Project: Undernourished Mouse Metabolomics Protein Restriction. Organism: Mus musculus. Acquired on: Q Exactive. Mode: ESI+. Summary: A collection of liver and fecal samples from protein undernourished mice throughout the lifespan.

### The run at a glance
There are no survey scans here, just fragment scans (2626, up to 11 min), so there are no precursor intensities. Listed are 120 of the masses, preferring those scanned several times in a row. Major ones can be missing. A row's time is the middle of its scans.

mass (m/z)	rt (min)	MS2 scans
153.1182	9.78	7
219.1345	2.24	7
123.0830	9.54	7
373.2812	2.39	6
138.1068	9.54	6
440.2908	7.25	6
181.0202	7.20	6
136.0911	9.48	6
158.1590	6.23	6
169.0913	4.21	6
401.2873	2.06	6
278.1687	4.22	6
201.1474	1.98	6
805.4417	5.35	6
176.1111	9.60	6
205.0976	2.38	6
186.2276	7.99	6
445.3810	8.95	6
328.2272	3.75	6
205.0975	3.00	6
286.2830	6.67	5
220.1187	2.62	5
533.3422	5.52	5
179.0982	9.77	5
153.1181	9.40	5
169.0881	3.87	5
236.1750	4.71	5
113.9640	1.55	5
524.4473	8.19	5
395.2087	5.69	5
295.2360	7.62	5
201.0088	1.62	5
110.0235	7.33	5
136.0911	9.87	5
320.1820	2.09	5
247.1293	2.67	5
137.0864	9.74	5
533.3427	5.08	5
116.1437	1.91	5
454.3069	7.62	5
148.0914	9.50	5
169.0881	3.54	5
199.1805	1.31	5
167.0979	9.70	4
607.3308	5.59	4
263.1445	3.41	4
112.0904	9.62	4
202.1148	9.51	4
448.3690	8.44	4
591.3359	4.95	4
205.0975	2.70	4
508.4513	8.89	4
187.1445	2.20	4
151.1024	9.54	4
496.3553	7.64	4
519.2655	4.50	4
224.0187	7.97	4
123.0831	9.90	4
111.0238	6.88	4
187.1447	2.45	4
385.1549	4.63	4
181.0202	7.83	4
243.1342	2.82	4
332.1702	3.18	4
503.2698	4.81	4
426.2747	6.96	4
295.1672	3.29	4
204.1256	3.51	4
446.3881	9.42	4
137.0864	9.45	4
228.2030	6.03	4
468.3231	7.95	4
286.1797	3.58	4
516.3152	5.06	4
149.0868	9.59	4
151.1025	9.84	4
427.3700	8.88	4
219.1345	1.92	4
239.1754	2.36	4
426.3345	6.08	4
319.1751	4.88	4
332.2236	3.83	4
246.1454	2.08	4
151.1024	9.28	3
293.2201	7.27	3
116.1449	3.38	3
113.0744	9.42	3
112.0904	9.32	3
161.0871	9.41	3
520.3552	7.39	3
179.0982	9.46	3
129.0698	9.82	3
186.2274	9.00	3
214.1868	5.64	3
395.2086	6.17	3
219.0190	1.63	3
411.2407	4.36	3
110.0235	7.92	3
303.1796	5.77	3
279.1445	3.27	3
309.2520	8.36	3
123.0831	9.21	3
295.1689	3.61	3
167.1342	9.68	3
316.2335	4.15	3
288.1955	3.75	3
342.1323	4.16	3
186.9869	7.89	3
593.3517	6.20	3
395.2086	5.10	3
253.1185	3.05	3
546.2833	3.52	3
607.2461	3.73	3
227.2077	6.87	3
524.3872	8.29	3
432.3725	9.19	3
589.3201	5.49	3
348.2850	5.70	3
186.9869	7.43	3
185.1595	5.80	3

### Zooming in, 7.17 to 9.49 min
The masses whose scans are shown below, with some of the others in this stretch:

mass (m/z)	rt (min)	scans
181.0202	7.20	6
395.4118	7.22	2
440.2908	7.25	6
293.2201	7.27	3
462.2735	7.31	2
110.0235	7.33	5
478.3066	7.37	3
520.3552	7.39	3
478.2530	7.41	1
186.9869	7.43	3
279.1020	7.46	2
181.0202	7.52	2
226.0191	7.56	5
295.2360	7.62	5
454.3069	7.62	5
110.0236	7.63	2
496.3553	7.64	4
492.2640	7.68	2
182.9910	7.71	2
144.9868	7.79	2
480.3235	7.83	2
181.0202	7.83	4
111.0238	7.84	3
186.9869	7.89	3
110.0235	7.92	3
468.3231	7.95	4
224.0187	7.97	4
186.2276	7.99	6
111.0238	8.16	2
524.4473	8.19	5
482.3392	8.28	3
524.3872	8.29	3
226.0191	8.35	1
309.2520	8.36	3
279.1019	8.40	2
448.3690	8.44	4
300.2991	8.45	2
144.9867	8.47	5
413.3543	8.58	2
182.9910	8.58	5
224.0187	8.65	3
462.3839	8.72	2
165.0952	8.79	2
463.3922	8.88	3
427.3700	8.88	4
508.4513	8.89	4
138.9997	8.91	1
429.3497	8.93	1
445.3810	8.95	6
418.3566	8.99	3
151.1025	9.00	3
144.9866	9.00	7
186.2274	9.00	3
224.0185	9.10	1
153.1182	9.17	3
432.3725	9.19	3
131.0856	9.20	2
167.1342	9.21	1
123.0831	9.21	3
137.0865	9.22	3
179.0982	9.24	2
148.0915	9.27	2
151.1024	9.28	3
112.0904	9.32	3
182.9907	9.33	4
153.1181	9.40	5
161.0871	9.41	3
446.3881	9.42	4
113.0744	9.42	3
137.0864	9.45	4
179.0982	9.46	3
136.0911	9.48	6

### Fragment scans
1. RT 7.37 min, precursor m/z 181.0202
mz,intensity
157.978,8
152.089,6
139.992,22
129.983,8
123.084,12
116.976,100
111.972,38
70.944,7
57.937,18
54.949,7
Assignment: Likely inorganic or metal-containing ion.

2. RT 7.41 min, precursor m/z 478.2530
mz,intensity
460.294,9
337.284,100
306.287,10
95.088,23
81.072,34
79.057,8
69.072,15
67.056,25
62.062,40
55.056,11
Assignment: Ion formula probably C24H36N3O7+. This spectrum alone may not be enough to confirm it. Some main peaks are unassigned, so the spectrum may be mixed.

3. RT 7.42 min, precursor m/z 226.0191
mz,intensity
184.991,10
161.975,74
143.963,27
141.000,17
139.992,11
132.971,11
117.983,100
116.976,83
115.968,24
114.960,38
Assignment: Likely inorganic or metal-containing ion.

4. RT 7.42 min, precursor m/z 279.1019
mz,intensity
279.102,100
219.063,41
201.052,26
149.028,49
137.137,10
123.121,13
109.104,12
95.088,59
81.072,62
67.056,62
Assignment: Ion formula probably C18H15O3+. This scan alone may not settle the call. Some main peaks are unassigned, so the spectrum may be mixed.

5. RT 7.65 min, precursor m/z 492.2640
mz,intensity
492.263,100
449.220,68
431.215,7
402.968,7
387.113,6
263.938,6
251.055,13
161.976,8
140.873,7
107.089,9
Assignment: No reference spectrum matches. Tentative formulas, best first: C23H44NO6P2+, score 0.11.

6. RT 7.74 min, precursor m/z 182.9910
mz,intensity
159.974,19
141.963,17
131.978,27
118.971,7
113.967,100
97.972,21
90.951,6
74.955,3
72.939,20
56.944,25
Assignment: Likely inorganic or metal-containing ion.

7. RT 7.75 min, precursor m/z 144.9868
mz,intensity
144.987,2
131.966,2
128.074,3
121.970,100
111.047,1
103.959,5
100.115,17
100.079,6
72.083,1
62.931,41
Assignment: Likely inorganic or metal-containing ion.

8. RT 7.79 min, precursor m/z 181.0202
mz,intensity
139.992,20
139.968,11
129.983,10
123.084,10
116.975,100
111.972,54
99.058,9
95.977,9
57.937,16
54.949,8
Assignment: Likely inorganic or metal-containing ion.

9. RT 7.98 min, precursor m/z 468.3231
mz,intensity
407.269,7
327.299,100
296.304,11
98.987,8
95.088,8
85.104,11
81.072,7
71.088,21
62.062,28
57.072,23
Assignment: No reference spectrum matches. Tentative formulas, best first: C28H42N3O3+, score 0.13.

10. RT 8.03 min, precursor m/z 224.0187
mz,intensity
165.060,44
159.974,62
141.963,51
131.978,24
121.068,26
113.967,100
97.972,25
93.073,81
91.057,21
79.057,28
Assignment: Ion formula probably C10H10NOS2+. This spectrum alone may not be enough to confirm it. Some main peaks are unassigned, so the spectrum may be mixed.

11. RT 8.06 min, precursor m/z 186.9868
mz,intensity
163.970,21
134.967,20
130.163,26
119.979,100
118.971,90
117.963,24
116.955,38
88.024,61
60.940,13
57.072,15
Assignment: Likely inorganic or metal-containing ion.

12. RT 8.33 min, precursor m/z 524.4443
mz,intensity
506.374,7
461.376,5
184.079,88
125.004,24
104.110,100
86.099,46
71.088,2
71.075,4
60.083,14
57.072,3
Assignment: Ion formula probably C33H59NNaO2+. This ion alone may not settle the call. Some main peaks are unassigned, so the spectrum may be mixed.

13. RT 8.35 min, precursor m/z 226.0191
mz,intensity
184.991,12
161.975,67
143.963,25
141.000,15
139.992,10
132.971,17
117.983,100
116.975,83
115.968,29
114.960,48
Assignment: Likely inorganic or metal-containing ion.

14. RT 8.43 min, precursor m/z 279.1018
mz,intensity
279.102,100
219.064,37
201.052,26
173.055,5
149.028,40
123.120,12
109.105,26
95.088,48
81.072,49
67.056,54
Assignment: Ion formula probably C18H15O3+. This scan alone may not settle the call. Some main peaks are unassigned, so the spectrum may be mixed.

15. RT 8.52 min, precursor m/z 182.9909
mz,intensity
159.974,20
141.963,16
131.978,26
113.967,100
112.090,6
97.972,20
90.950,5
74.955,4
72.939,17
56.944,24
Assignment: Likely inorganic or metal-containing ion.

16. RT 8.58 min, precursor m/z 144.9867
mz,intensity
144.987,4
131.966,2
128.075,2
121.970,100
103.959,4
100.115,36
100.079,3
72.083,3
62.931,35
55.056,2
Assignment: Likely inorganic or metal-containing ion.

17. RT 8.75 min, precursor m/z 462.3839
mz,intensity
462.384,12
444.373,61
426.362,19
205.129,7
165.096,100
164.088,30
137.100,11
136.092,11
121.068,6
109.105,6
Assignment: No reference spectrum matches. No confident formula. Neutral losses: H2O to 444.373, 2 H2O to 426.362.

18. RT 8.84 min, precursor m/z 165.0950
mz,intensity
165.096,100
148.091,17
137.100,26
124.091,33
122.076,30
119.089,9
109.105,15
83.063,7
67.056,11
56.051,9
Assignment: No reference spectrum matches. No confident formula. Neutral losses: CO to 137.100, CH2O2 to 119.089.

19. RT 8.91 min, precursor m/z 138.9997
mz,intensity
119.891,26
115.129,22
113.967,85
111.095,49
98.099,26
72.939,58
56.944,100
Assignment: Likely inorganic or metal-containing ion.

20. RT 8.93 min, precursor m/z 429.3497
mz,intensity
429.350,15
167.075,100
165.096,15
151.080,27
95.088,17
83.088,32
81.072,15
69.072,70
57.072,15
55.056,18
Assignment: Ion formula probably C30H46Na+. This ion alone may not settle the call. Some main peaks are unassigned, so the spectrum may be mixed.

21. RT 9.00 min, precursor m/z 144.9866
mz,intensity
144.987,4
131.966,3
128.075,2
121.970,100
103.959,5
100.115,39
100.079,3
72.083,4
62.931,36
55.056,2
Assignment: Likely inorganic or metal-containing ion.

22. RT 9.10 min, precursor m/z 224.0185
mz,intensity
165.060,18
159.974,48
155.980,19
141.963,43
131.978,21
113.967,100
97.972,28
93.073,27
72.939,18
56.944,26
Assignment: Likely inorganic or metal-containing ion. This scan alone may not settle the call.

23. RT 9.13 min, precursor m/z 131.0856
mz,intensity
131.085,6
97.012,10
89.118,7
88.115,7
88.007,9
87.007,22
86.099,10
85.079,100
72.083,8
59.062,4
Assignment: Ion formula probably C10H11+. May be an in-source fragment.

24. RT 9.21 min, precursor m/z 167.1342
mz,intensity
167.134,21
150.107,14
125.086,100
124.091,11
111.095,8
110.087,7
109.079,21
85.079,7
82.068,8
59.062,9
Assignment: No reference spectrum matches. No confident formula. Neutral losses: NH3 to 150.107, C3H6 to 125.086.

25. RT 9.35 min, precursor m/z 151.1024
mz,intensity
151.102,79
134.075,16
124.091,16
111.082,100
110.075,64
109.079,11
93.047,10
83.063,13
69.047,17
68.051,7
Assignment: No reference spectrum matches. No confident formula. Neutral losses: NH3 to 134.075, HCN to 124.091.

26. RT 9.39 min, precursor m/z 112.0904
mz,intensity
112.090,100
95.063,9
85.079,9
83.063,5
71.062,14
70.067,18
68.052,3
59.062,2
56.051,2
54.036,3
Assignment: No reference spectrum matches. No confident formula. Neutral losses: NH3 to 95.063, HCN to 85.079.

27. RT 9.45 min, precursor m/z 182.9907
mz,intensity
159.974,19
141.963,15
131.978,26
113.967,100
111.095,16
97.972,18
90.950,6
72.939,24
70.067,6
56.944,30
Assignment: Likely inorganic or metal-containing ion.

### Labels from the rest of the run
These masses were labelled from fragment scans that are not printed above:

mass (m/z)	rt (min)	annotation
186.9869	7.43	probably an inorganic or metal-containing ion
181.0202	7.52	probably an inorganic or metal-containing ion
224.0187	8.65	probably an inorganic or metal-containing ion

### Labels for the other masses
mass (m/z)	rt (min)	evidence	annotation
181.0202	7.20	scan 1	probably an inorganic or metal-containing ion
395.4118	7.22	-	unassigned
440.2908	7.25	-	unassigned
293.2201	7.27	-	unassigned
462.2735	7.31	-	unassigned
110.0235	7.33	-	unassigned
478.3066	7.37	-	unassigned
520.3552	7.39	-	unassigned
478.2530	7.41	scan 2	tentatively C24H36N3O7+ (the spectrum may be mixed)
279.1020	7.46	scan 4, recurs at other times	tentatively C18H15O3+ (the spectrum may be mixed) (perhaps background, or a peak's tail)
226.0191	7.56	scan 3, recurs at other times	probably an inorganic or metal-containing ion (perhaps background, or a peak's tail)
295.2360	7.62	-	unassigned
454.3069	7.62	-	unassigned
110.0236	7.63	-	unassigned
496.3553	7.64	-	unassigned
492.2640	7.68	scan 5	unassigned
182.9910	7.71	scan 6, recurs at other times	probably an inorganic or metal-containing ion (perhaps background, or a peak's tail)
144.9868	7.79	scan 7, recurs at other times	probably an inorganic or metal-containing ion (perhaps background, or a peak's tail)
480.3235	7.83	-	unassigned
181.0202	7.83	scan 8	probably an inorganic or metal-containing ion
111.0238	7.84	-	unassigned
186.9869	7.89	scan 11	probably an inorganic or metal-containing ion
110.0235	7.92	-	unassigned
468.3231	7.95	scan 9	unassigned
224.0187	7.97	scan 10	tentatively C10H10NOS2+ (the spectrum may be mixed)
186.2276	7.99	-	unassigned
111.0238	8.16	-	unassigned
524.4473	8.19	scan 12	tentatively C33H59NNaO2+ (the spectrum may be mixed)
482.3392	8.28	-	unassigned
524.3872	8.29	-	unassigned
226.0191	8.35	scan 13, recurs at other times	probably an inorganic or metal-containing ion (perhaps background, or a peak's tail)
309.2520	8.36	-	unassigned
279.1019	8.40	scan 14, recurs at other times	tentatively C18H15O3+ (the spectrum may be mixed) (perhaps background, or a peak's tail)
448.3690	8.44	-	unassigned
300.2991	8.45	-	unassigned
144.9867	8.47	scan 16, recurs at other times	probably an inorganic or metal-containing ion (perhaps background, or a peak's tail)
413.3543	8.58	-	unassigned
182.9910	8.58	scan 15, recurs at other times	probably an inorganic or metal-containing ion (perhaps background, or a peak's tail)
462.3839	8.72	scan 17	unassigned
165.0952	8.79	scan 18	unassigned
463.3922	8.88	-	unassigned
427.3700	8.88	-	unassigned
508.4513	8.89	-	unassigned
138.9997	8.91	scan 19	probably an inorganic or metal-containing ion
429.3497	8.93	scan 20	tentatively C30H46Na+ (the spectrum may be mixed)
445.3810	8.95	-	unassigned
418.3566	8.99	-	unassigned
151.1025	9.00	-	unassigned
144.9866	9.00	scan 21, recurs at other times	probably an inorganic or metal-containing ion (perhaps background, or a peak's tail)
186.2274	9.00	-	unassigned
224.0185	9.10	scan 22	probably an inorganic or metal-containing ion
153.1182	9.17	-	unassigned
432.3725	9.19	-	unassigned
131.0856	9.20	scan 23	tentatively C10H11+
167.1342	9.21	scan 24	unassigned
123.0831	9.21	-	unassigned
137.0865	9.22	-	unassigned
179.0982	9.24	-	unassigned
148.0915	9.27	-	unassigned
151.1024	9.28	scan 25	unassigned
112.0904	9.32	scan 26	unassigned
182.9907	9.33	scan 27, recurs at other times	probably an inorganic or metal-containing ion (perhaps background, or a peak's tail)
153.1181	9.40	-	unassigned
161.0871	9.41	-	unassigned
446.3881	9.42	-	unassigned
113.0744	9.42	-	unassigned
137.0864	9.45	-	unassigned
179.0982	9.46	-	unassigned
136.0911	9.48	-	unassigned